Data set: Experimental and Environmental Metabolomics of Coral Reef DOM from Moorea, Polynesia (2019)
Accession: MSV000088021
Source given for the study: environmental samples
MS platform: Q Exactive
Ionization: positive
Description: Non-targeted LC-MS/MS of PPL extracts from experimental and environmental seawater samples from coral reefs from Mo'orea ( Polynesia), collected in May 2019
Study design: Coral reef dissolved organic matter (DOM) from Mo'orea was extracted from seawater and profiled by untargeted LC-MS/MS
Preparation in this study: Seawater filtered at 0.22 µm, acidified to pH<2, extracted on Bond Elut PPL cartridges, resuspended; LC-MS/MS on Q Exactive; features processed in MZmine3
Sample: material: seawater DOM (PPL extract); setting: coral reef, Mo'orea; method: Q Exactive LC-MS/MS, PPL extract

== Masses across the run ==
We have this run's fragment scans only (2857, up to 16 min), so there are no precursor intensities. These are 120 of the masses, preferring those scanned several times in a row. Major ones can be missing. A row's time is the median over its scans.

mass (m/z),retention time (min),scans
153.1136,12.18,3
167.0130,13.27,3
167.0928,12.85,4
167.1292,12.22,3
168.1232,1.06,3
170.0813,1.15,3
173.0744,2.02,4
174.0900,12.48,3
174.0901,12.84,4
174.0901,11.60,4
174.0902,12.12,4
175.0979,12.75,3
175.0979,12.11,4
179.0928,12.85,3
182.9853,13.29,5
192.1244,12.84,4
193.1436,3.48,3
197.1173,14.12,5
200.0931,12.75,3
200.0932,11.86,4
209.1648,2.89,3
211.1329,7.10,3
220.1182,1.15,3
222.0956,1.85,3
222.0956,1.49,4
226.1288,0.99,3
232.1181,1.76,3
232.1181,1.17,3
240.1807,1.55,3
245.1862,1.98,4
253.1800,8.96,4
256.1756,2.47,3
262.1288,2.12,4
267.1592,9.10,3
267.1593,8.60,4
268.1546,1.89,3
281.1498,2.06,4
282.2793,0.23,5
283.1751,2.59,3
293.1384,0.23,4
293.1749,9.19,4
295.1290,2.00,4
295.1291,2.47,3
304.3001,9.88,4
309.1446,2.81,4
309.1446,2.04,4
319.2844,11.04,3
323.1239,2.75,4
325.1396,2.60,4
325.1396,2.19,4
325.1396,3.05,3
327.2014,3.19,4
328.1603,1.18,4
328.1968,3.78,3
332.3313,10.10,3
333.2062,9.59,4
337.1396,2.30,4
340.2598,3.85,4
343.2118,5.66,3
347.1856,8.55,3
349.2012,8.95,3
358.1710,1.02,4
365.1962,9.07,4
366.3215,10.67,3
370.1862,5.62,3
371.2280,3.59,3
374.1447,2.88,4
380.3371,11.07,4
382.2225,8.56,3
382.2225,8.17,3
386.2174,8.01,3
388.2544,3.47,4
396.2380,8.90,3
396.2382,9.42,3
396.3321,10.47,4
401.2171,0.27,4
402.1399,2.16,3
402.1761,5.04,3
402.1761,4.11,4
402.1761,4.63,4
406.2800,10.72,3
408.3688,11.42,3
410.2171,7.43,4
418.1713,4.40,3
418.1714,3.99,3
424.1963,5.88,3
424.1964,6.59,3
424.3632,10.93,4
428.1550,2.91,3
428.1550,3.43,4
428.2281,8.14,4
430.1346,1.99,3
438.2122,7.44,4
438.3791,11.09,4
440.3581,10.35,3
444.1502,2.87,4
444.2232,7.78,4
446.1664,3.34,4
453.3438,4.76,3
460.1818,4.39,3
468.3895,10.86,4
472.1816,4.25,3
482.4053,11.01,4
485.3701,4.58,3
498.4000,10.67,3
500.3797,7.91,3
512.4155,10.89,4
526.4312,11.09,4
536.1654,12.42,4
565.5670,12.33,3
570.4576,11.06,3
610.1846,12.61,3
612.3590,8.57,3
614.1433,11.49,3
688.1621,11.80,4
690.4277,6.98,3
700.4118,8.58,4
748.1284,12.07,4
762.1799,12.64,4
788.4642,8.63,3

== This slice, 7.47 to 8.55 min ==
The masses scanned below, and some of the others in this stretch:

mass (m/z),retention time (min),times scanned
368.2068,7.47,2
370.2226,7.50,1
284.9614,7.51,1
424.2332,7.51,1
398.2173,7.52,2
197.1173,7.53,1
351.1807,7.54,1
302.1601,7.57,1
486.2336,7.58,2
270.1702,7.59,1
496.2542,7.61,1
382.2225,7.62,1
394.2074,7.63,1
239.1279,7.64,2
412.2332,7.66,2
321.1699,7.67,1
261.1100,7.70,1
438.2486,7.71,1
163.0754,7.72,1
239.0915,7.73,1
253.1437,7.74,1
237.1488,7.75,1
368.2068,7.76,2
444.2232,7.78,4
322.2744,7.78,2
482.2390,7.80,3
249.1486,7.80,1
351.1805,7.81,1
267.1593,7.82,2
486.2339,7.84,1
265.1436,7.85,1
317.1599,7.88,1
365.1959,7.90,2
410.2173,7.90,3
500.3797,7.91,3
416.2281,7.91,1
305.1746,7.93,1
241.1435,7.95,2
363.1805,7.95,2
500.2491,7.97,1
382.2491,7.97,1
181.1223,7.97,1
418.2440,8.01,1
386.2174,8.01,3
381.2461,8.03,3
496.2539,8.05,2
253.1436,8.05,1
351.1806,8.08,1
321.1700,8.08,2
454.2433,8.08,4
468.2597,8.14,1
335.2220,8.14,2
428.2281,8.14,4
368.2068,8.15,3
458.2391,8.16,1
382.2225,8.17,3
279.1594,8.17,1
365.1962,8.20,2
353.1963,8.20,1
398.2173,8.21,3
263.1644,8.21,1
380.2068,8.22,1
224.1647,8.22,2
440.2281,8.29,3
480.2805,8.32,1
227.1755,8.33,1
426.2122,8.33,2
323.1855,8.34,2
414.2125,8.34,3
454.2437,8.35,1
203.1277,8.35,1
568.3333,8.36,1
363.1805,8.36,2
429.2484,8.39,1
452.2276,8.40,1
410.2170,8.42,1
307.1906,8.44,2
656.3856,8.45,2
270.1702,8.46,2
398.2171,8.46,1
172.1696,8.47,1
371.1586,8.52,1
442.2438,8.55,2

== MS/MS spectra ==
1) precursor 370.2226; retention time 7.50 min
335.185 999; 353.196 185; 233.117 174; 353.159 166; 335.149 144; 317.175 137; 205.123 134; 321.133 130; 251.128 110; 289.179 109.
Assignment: Ion C19H32NO6+, likely [M+NH4]+ of C19H28O6; structure open.
Peak formulas, by exact mass:
  m/z 205.123 C13H17O2+
  m/z 251.128 C14H19O4+
  m/z 289.179 C18H25O3+
  m/z 317.175 C19H25O4+ (loss of 2 H2O + NH3)
  m/z 335.185 C19H27O5+ (loss of H2O + NH3)
  m/z 353.196 C19H29O6+ (loss of NH3)

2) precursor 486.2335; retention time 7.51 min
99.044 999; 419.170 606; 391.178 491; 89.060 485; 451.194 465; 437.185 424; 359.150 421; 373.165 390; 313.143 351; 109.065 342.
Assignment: Ion C23H36NO10+, likely [M+NH4]+ of C23H32O10; structure open.
Peak formulas, by exact mass:
  m/z 89.060 C4H9O2+
  m/z 99.044 C5H7O2+
  m/z 109.065 C7H9O+
  m/z 359.150 C20H23O6+
  m/z 373.165 C21H25O6+
  m/z 419.170 C22H27O8+

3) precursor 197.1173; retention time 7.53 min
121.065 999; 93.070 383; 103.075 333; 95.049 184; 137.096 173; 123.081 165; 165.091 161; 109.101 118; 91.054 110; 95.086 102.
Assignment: Composition C11H17O3+; not identified further.
Peak formulas, by exact mass:
  m/z 91.054 C7H7+
  m/z 93.070 C7H9+
  m/z 95.049 C6H7O+
  m/z 95.086 C7H11+
  m/z 103.075 C5H11O2+ (loss of C6H6O)
  m/z 109.101 C8H13+ (loss of C3H4O3)
  m/z 121.065 C8H9O+ (loss of C3H8O2)
  m/z 123.081 C8H11O+ (loss of C3H6O2)
  m/z 137.096 C9H13O+ (loss of C2H4O2)
  m/z 165.091 C10H13O2+ (loss of CH4O)

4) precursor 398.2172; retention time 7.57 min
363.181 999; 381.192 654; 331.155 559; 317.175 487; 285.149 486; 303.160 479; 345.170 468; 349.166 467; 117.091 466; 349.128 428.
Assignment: Ion C20H32NO7+, likely [M+NH4]+ of C20H28O7; structure open.
Peak formulas, by exact mass:
  m/z 117.091 C6H13O2+
  m/z 285.149 C18H21O3+
  m/z 303.160 C18H23O4+
  m/z 317.175 C19H25O4+
  m/z 331.155 C19H23O5+
  m/z 345.170 C20H25O5+ (loss of 2 H2O + NH3)
  m/z 349.166 C19H25O6+
  m/z 363.181 C20H27O6+ (loss of H2O + NH3)
  m/z 381.192 C20H29O7+ (loss of NH3)

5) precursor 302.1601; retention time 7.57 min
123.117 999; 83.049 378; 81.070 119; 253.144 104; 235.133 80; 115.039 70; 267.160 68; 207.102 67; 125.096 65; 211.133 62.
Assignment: Best ion formula, uncertain: C14H24NO6+.
Peak formulas, by exact mass:
  m/z 81.070 C6H9+
  m/z 83.049 C5H7O+
  m/z 115.039 C5H7O3+
  m/z 123.117 C9H15+
  m/z 125.096 C8H13O+
  m/z 207.102 C12H15O3+
  m/z 211.133 C12H19O3+ (loss of C2H5NO3)

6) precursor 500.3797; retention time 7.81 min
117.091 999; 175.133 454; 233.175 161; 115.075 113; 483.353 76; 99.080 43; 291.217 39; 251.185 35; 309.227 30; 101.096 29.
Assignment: [M+NH4]+ of C24H50O9, probably PPG (8), CC(O)COC(C)COC(C)COC(C)COC(C)COC(C)COC(C)COC(C)CO. Likely class: Organooxygen compounds.
Peak formulas, by exact mass:
  m/z 99.080 C6H11O+
  m/z 115.075 C6H11O2+
  m/z 117.091 C6H13O2+
  m/z 175.133 C9H19O3+
  m/z 233.175 C12H25O4+
  m/z 483.353 C24H51O9+ (loss of NH3)
Candidates for C24H50O9 [M+NH4]+, with the chance of each:
  75% PPG (8), CC(O)COC(C)COC(C)COC(C)COC(C)COC(C)COC(C)COC(C)CO
  5% OCCCOCCCOCCCOCCCOCCCOCCCOCCCOCCCO
  4% CC(O)COC(C)COC(C)COC(C)COCC(C)OCC(C)OCC(C)OCC(C)O
  16% not listed

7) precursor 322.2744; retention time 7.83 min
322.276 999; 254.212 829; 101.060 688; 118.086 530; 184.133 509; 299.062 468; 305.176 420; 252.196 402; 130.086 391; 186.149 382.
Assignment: Ion C20H36NO2+, likely [M+H]+ of C20H35NO2; structure open.
Peak formulas, by exact mass:
  m/z 101.060 C5H9O2+
  m/z 118.086 C5H12NO2+
  m/z 130.086 C6H12NO2+
  m/z 184.133 C10H18NO2+
  m/z 186.149 C10H20NO2+
  m/z 252.196 C15H26NO2+ (loss of C5H10)
  m/z 254.212 C15H28NO2+ (loss of C5H8)
  m/z 322.276 precursor

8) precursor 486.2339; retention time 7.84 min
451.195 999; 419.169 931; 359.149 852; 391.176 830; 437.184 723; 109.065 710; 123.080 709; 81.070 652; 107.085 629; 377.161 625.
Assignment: Ion C23H36NO10+, likely [M+NH4]+ of C23H32O10; structure open.
Peak formulas, by exact mass:
  m/z 81.070 C6H9+
  m/z 107.085 C8H11+
  m/z 109.065 C7H9O+
  m/z 123.080 C8H11O+
  m/z 359.149 C20H23O6+
  m/z 377.161 C20H25O7+
  m/z 391.176 C21H27O7+

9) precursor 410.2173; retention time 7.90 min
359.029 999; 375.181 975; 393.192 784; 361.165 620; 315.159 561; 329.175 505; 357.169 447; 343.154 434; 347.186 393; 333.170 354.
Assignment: Ion C21H32NO7+, likely [M+NH4]+ of C21H28O7; structure open.
Peak formulas, by exact mass:
  m/z 315.159 C19H23O4+
  m/z 329.175 C20H25O4+
  m/z 333.170 C19H25O5+ (loss of C2H7NO2)
  m/z 343.154 C20H23O5+
  m/z 347.186 C20H27O5+ (loss of CH5NO2)
  m/z 357.169 C21H25O5+ (loss of 2 H2O + NH3)
  m/z 361.165 C20H25O6+
  m/z 375.181 C21H27O6+ (loss of H2O + NH3)
  m/z 393.192 C21H29O7+ (loss of NH3)

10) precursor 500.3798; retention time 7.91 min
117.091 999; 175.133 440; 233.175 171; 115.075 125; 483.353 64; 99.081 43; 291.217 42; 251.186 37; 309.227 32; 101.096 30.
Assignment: [M+NH4]+ of C24H50O9, probably PPG (8), CC(O)COC(C)COC(C)COC(C)COC(C)COC(C)COC(C)COC(C)CO. Likely class: Organooxygen compounds.
Peak formulas, by exact mass:
  m/z 99.081 C6H11O+
  m/z 115.075 C6H11O2+
  m/z 117.091 C6H13O2+
  m/z 175.133 C9H19O3+
  m/z 233.175 C12H25O4+
  m/z 483.353 C24H51O9+ (loss of NH3)
Candidates for C24H50O9 [M+NH4]+, with the chance of each:
  77% PPG (8), CC(O)COC(C)COC(C)COC(C)COC(C)COC(C)COC(C)COC(C)CO
  5% OCCCOCCCOCCCOCCCOCCCOCCCOCCCOCCCO
  4% CC(O)COC(C)COC(C)COC(C)COCC(C)OCC(C)OCC(C)OCC(C)O
  14% not listed

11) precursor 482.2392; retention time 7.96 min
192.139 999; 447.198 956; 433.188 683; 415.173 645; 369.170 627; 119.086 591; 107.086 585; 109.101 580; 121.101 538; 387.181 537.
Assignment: Composition C24H36NO9+; not identified further. This scan alone may not settle the call.
Peak formulas, by exact mass:
  m/z 107.086 C8H11+
  m/z 109.101 C8H13+
  m/z 119.086 C9H11+
  m/z 121.101 C9H13+
  m/z 192.139 C12H18NO+
  m/z 369.170 C22H25O5+
  m/z 387.181 C22H27O6+
  m/z 433.188 C23H29O8+

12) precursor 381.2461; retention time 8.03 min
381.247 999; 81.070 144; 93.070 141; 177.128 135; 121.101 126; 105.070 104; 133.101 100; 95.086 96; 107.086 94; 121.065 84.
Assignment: Candidate ion formulas, none certain: C22H37O3S+, score 0.55. Under C22H37O3S+: fragment formulas: 177.128 C12H17O+, 133.101 C10H13+, 121.101 C9H13+, 121.065 C8H9O+, 107.086 C8H11+, 105.070 C8H9+, 95.086 C7H11+, 93.070 C7H9+, 81.070 C6H9+.

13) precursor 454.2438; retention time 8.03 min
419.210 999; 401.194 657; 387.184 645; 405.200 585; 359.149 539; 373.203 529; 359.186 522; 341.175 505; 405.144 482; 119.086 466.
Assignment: Composition C23H36NO8+; not identified further. This scan alone may not settle the call.
Peak formulas, by exact mass:
  m/z 119.086 C9H11+
  m/z 341.175 C21H25O4+
  m/z 359.149 C20H23O6+
  m/z 359.186 C21H27O5+

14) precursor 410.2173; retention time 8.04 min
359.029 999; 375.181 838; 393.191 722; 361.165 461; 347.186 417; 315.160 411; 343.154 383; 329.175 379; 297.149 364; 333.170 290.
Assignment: Ion C21H32NO7+, likely [M+NH4]+ of C21H28O7; structure open.
Peak formulas, by exact mass:
  m/z 297.149 C19H21O3+
  m/z 315.160 C19H23O4+
  m/z 329.175 C20H25O4+
  m/z 333.170 C19H25O5+ (loss of C2H7NO2)
  m/z 343.154 C20H23O5+
  m/z 347.186 C20H27O5+ (loss of CH5NO2)
  m/z 361.165 C20H25O6+
  m/z 375.181 C21H27O6+ (loss of H2O + NH3)
  m/z 393.191 C21H29O7+ (loss of NH3)

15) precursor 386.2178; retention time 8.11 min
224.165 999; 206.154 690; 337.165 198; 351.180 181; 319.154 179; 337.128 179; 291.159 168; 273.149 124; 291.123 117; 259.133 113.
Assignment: Ion C19H32NO7+, likely [M+H]+ of C19H31NO7; structure open.
Peak formulas, by exact mass:
  m/z 206.154 C13H20NO+
  m/z 224.165 C13H22NO2+
  m/z 259.133 C16H19O3+
  m/z 273.149 C17H21O3+
  m/z 291.123 C16H19O5+
  m/z 291.159 C17H23O4+
  m/z 319.154 C18H23O5+
  m/z 337.165 C18H25O6+
  m/z 351.180 C19H27O6+ (loss of H2O + NH3)

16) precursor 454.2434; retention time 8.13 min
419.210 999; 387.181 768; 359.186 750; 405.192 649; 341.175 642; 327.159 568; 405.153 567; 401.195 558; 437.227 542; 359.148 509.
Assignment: Composition C23H36NO8+; not identified further. Likely class: Prenol lipids.
Peak formulas, by exact mass:
  m/z 327.159 C20H23O4+
  m/z 341.175 C21H25O4+
  m/z 359.148 C20H23O6+
  m/z 359.186 C21H27O5+
  m/z 387.181 C22H27O6+
  m/z 405.192 C22H29O7+

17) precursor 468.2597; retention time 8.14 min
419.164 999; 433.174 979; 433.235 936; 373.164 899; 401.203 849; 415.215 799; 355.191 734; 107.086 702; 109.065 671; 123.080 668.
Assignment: Ion C24H38NO8+, likely [M+NH4]+ of C24H34O8; structure open.
Peak formulas, by exact mass:
  m/z 107.086 C8H11+
  m/z 109.065 C7H9O+
  m/z 123.080 C8H11O+
  m/z 355.191 C22H27O4+
  m/z 373.164 C21H25O6+

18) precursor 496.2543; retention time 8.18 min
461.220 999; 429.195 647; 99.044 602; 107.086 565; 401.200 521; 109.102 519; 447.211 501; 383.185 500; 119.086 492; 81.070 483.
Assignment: Ion C25H38NO9+, likely [M+NH4]+ of C25H34O9; structure open.
Peak formulas, by exact mass:
  m/z 81.070 C6H9+
  m/z 99.044 C5H7O2+
  m/z 107.086 C8H11+
  m/z 109.102 C8H13+
  m/z 119.086 C9H11+
  m/z 383.185 C23H27O5+

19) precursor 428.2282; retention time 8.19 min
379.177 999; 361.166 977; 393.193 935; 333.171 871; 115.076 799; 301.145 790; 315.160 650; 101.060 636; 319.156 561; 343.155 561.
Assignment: Ion C21H34NO8+, likely [M+NH4]+ of C21H30O8; structure open.
Peak formulas, by exact mass:
  m/z 101.060 C5H9O2+
  m/z 115.076 C6H11O2+
  m/z 315.160 C19H23O4+
  m/z 333.171 C19H25O5+
  m/z 343.155 C20H23O5+
  m/z 361.166 C20H25O6+

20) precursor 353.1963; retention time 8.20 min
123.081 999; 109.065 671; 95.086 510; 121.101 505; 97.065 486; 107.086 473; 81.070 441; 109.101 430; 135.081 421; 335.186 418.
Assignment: Ion C19H29O6+, likely [M+H]+ of C19H28O6; structure open.
Peak formulas, by exact mass:
  m/z 81.070 C6H9+
  m/z 95.086 C7H11+
  m/z 97.065 C6H9O+
  m/z 107.086 C8H11+
  m/z 109.065 C7H9O+
  m/z 109.101 C8H13+
  m/z 121.101 C9H13+
  m/z 123.081 C8H11O+
  m/z 135.081 C9H11O+
  m/z 335.186 C19H27O5+ (loss of H2O)

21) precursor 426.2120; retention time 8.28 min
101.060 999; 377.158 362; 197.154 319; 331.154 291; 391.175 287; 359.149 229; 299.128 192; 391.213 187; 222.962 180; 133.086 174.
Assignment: Ion C21H32NO8+, likely [M+NH4]+ of C21H28O8; structure open.
Peak formulas, by exact mass:
  m/z 101.060 C5H9O2+
  m/z 133.086 C6H13O3+
  m/z 197.154 C12H21O2+
  m/z 299.128 C18H19O4+
  m/z 331.154 C19H23O5+
  m/z 359.149 C20H23O6+
  m/z 391.175 C21H27O7+ (loss of H2O + NH3)

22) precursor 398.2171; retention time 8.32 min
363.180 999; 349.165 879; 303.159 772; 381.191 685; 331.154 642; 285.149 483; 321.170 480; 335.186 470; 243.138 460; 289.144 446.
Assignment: Ion C20H32NO7+, likely [M+NH4]+ of C20H28O7; structure open.
Peak formulas, by exact mass:
  m/z 285.149 C18H21O3+
  m/z 289.144 C17H21O4+
  m/z 303.159 C18H23O4+
  m/z 321.170 C18H25O5+ (loss of C2H7NO2)
  m/z 331.154 C19H23O5+
  m/z 335.186 C19H27O5+ (loss of CH5NO2)
  m/z 349.165 C19H25O6+
  m/z 363.180 C20H27O6+ (loss of H2O + NH3)
  m/z 381.191 C20H29O7+ (loss of NH3)

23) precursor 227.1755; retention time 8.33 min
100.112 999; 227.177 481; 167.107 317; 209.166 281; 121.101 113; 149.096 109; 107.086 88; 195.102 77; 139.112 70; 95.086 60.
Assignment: Best ion formula, uncertain: C12H23N2O2+.
Peak formulas, by exact mass:
  m/z 95.086 C7H11+
  m/z 100.112 C6H14N+
  m/z 107.086 C8H11+
  m/z 121.101 C9H13+
  m/z 139.112 C9H15O+ (loss of C3H8N2O)
  m/z 149.096 C10H13O+
  m/z 167.107 C10H15O2+ (loss of C2H8N2)
  m/z 227.177 precursor

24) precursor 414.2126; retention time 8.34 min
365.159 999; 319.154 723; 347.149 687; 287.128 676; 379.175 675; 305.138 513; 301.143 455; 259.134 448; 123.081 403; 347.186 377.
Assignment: Ion C20H32NO8+, likely [M+NH4]+ of C20H28O8; structure open.
Peak formulas, by exact mass:
  m/z 123.081 C8H11O+
  m/z 287.128 C17H19O4+
  m/z 301.143 C18H21O4+
  m/z 305.138 C17H21O5+
  m/z 319.154 C18H23O5+
  m/z 347.149 C19H23O6+
  m/z 365.159 C19H25O7+
  m/z 379.175 C20H27O7+ (loss of H2O + NH3)

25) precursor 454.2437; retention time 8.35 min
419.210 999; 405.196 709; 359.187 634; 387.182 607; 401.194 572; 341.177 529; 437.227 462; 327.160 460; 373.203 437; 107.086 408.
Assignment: Ion C23H36NO8+, likely [M+NH4]+ of C23H32O8; structure open. Likely class: Prenol lipids.
Peak formulas, by exact mass:
  m/z 107.086 C8H11+
  m/z 327.160 C20H23O4+
  m/z 387.182 C22H27O6+

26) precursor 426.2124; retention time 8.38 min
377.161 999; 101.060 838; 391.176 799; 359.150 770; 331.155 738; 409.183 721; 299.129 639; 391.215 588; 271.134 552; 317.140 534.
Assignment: Composition C21H32NO8+; not identified further.
Peak formulas, by exact mass:
  m/z 101.060 C5H9O2+
  m/z 299.129 C18H19O4+
  m/z 317.140 C18H21O5+
  m/z 331.155 C19H23O5+
  m/z 359.150 C20H23O6+
  m/z 377.161 C20H25O7+
  m/z 391.176 C21H27O7+ (loss of H2O + NH3)

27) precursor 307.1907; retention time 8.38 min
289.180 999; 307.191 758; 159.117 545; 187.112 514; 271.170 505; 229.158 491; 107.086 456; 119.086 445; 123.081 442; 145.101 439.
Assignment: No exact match. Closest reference: parthenolide, C=C1C(=O)OC2C1CCC(C)=CCCC1(C)OC21 ([M+H]+ 249.1485), shifted by +58.0419 (+C3H6O). Ion C18H27O4+, neutral C18H26O4. The scaffold is a hypothesis.
Peak formulas, by exact mass:
  m/z 107.086 C8H11+
  m/z 119.086 C9H11+
  m/z 123.081 C8H11O+
  m/z 145.101 C11H13+
  m/z 159.117 C12H15+
  m/z 187.112 C13H15O+
  m/z 229.158 C16H21O+ (loss of C2H6O3)
  m/z 271.170 C18H23O2+ (loss of 2 H2O)
  m/z 289.180 C18H25O3+ (loss of H2O)
  m/z 307.191 precursor

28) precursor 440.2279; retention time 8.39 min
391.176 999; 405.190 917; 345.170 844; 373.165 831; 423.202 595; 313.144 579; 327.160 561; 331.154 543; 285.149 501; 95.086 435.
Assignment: Ion C22H34NO8+, likely [M+NH4]+ of C22H30O8; structure open.
Peak formulas, by exact mass:
  m/z 95.086 C7H11+
  m/z 313.144 C19H21O4+
  m/z 327.160 C20H23O4+
  m/z 331.154 C19H23O5+
  m/z 345.170 C20H25O5+
  m/z 373.165 C21H25O6+
  m/z 391.176 C21H27O7+
  m/z 405.190 C22H29O7+ (loss of H2O + NH3)
  m/z 423.202 C22H31O8+ (loss of NH3)

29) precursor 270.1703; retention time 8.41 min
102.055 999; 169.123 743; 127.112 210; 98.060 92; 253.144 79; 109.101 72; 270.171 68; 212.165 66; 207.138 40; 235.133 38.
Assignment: Ion C14H24NO4+, likely [M+H]+ of C14H23NO4; structure open. Likely class: Carboxylic acids and derivatives.
Peak formulas, by exact mass:
  m/z 98.060 C5H8NO+
  m/z 102.055 C4H8NO2+
  m/z 109.101 C8H13+
  m/z 127.112 C8H15O+
  m/z 169.123 C10H17O2+
  m/z 207.138 C13H19O2+ (loss of CH5NO2)
  m/z 212.165 C12H22NO2+ (loss of C2H2O2)
  m/z 253.144 C14H21O4+ (loss of NH3)
  m/z 270.171 precursor

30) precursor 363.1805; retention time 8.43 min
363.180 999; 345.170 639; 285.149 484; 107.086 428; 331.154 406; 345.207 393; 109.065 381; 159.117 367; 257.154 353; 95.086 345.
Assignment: Composition C20H27O6+; not identified further.
Peak formulas, by exact mass:
  m/z 95.086 C7H11+
  m/z 107.086 C8H11+
  m/z 109.065 C7H9O+
  m/z 159.117 C12H15+
  m/z 257.154 C17H21O2+
  m/z 285.149 C18H21O3+ (loss of C2H6O3)
  m/z 331.154 C19H23O5+ (loss of CH4O)
  m/z 345.170 C20H25O5+ (loss of H2O)
  m/z 363.180 precursor

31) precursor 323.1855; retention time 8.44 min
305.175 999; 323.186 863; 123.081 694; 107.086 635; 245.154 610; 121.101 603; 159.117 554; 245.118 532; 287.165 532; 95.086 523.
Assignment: Ion C18H27O5+, likely [M+H]+ of C18H26O5; structure open.
Peak formulas, by exact mass:
  m/z 95.086 C7H11+
  m/z 107.086 C8H11+
  m/z 121.101 C9H13+
  m/z 123.081 C8H11O+
  m/z 159.117 C12H15+
  m/z 245.118 C15H17O3+
  m/z 245.154 C16H21O2+ (loss of C2H6O3)
  m/z 287.165 C18H23O3+ (loss of 2 H2O)
  m/z 305.175 C18H25O4+ (loss of H2O)
  m/z 323.186 precursor

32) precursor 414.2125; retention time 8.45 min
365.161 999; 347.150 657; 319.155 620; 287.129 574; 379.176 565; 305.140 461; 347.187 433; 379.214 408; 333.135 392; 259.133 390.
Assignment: Ion C20H32NO8+, likely [M+NH4]+ of C20H28O8; structure open.
Peak formulas, by exact mass:
  m/z 287.129 C17H19O4+
  m/z 305.140 C17H21O5+
  m/z 319.155 C18H23O5+
  m/z 333.135 C18H21O6+
  m/z 347.150 C19H23O6+
  m/z 365.161 C19H25O7+
  m/z 379.176 C20H27O7+ (loss of H2O + NH3)

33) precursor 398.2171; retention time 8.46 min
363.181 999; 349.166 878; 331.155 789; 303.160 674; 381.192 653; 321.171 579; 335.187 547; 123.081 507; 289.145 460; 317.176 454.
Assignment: Ion C20H32NO7+, likely [M+NH4]+ of C20H28O7; structure open.
Peak formulas, by exact mass:
  m/z 123.081 C8H11O+
  m/z 289.145 C17H21O4+
  m/z 303.160 C18H23O4+
  m/z 317.176 C19H25O4+
  m/z 321.171 C18H25O5+ (loss of C2H7NO2)
  m/z 331.155 C19H23O5+
  m/z 335.187 C19H27O5+ (loss of CH5NO2)
  m/z 349.166 C19H25O6+
  m/z 363.181 C20H27O6+ (loss of H2O + NH3)
  m/z 381.192 C20H29O7+ (loss of NH3)

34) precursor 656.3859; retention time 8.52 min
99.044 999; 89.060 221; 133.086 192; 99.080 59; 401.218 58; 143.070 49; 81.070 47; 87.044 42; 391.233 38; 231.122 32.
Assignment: Ion C30H58NO14+, likely [M+NH4]+ of C30H54O14; structure open. Likely class: Carboxylic acids and derivatives.
Peak formulas, by exact mass:
  m/z 81.070 C6H9+
  m/z 87.044 C4H7O2+
  m/z 89.060 C4H9O2+
  m/z 99.044 C5H7O2+
  m/z 99.080 C6H11O+
  m/z 133.086 C6H13O3+
  m/z 143.070 C7H11O3+

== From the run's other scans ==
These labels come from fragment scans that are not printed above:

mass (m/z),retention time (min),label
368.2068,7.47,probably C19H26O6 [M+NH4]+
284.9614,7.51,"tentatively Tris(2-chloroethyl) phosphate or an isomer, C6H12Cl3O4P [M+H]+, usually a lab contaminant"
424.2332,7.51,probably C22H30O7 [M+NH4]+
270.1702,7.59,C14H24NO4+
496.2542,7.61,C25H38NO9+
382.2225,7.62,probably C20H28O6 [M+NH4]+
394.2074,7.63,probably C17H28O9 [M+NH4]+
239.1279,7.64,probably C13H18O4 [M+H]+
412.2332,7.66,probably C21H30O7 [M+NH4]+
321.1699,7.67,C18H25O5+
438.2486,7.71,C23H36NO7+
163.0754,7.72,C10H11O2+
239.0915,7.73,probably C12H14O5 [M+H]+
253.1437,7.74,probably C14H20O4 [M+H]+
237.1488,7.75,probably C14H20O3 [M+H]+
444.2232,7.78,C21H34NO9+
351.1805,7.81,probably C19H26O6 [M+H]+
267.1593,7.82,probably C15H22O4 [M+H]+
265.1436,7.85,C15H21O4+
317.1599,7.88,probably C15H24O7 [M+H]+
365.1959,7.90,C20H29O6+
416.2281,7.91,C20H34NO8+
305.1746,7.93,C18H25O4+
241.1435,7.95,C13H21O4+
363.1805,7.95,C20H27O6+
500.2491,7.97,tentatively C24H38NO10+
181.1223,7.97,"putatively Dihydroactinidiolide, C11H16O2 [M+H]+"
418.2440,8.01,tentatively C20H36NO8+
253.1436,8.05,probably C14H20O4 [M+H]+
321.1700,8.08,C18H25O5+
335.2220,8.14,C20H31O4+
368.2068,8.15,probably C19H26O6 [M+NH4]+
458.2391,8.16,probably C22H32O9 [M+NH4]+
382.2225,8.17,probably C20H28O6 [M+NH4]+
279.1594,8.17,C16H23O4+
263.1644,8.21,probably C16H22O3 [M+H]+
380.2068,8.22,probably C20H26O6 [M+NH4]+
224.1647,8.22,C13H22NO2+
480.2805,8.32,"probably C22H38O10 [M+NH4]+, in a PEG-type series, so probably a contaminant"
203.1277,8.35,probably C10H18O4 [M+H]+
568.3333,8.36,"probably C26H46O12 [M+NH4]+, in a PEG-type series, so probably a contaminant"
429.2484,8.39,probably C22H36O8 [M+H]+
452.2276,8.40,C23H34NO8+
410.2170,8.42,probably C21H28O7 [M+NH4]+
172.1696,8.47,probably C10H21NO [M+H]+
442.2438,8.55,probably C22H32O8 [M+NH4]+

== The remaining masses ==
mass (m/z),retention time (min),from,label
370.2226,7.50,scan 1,probably C19H28O6 [M+NH4]+
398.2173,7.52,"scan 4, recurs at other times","probably C20H28O7 [M+NH4]+ (perhaps background, or a peak's tail)"
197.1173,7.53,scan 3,C11H17O3+
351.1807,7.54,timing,probably [M+H]+ of the molecule that gives 368.2068 (C19H26O6)
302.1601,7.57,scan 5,tentatively C14H24NO6+
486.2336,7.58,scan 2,probably C23H32O10 [M+NH4]+
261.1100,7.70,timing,probably [M+Na]+ of the molecule that gives 239.1279 (C13H18O4)
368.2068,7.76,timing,probably [M+NH4]+ of the molecule that gives 351.1805 (C19H26O6)
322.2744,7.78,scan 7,probably C20H35NO2 [M+H]+
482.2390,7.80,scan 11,probably C24H36NO9+
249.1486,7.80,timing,probably [M+H-H2O]+ of the molecule that gives 267.1593 (C15H22O4)
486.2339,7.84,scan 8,probably C23H32O10 [M+NH4]+
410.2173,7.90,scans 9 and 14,probably C21H28O7 [M+NH4]+
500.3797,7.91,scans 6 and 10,"likely PPG (8), C24H50O9 [M+NH4]+, usually a lab contaminant"
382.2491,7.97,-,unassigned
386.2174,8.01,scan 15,probably C19H31NO7 [M+H]+
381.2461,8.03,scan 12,unassigned
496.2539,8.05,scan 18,probably C25H34O9 [M+NH4]+
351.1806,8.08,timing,probably [M+H]+ of the molecule that gives 368.2068 (C19H26O6)
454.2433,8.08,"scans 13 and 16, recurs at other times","probably C23H36NO8+ (perhaps background, or a peak's tail)"
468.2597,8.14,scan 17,probably C24H34O8 [M+NH4]+
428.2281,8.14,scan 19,probably C21H30O8 [M+NH4]+
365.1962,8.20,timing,probably [M+H]+ of the molecule that gives 382.2225 (C20H28O6)
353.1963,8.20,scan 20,probably C19H28O6 [M+H]+
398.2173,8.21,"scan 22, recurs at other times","probably C20H28O7 [M+NH4]+ (perhaps background, or a peak's tail)"
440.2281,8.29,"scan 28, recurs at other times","probably C22H30O8 [M+NH4]+ (perhaps background, or a peak's tail)"
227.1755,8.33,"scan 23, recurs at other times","tentatively C12H23N2O2+ (perhaps background, or a peak's tail)"
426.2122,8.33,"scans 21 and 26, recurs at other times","probably C21H28O8 [M+NH4]+ (perhaps background, or a peak's tail)"
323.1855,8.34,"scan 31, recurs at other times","probably C18H26O5 [M+H]+ (perhaps background, or a peak's tail)"
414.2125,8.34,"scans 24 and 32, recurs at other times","probably C20H28O8 [M+NH4]+ (perhaps background, or a peak's tail)"
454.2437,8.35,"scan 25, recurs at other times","probably C23H32O8 [M+NH4]+ (perhaps background, or a peak's tail)"
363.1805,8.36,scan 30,C20H27O6+
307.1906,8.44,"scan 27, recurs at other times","probably C18H26O4 [M+H]+ (perhaps background, or a peak's tail)"
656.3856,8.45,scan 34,"probably C30H54O14 [M+NH4]+, in a PEG-type series, so probably a contaminant"
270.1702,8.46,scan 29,probably C14H23NO4 [M+H]+
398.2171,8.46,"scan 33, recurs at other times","probably C20H28O7 [M+NH4]+ (perhaps background, or a peak's tail)"
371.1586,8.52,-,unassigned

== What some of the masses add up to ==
- At 7.47 min, 2 masses probably come from one molecule, C19H26O6: 368.2068 [M+NH4]+ and 351.1807 [M+H]+.
- At 7.64 min, 2 masses probably come from one molecule, C13H18O4: 239.1279 [M+H]+ and 261.1100 [M+Na]+.
- At 7.81 min, 2 masses probably come from one molecule, C19H26O6: 351.1805 [M+H]+ and 368.2068 [M+NH4]+.
- At 7.82 min, 2 masses probably come from one molecule, C15H22O4: 267.1593 [M+H]+ and 249.1486 [M+H-H2O]+.
- At 8.15 min, 2 masses probably come from one molecule, C19H26O6: 368.2068 [M+NH4]+ and 351.1806 [M+H]+.
- At 8.17 min, 2 masses probably come from one molecule, C20H28O6: 382.2225 [M+NH4]+ and 365.1962 [M+H]+.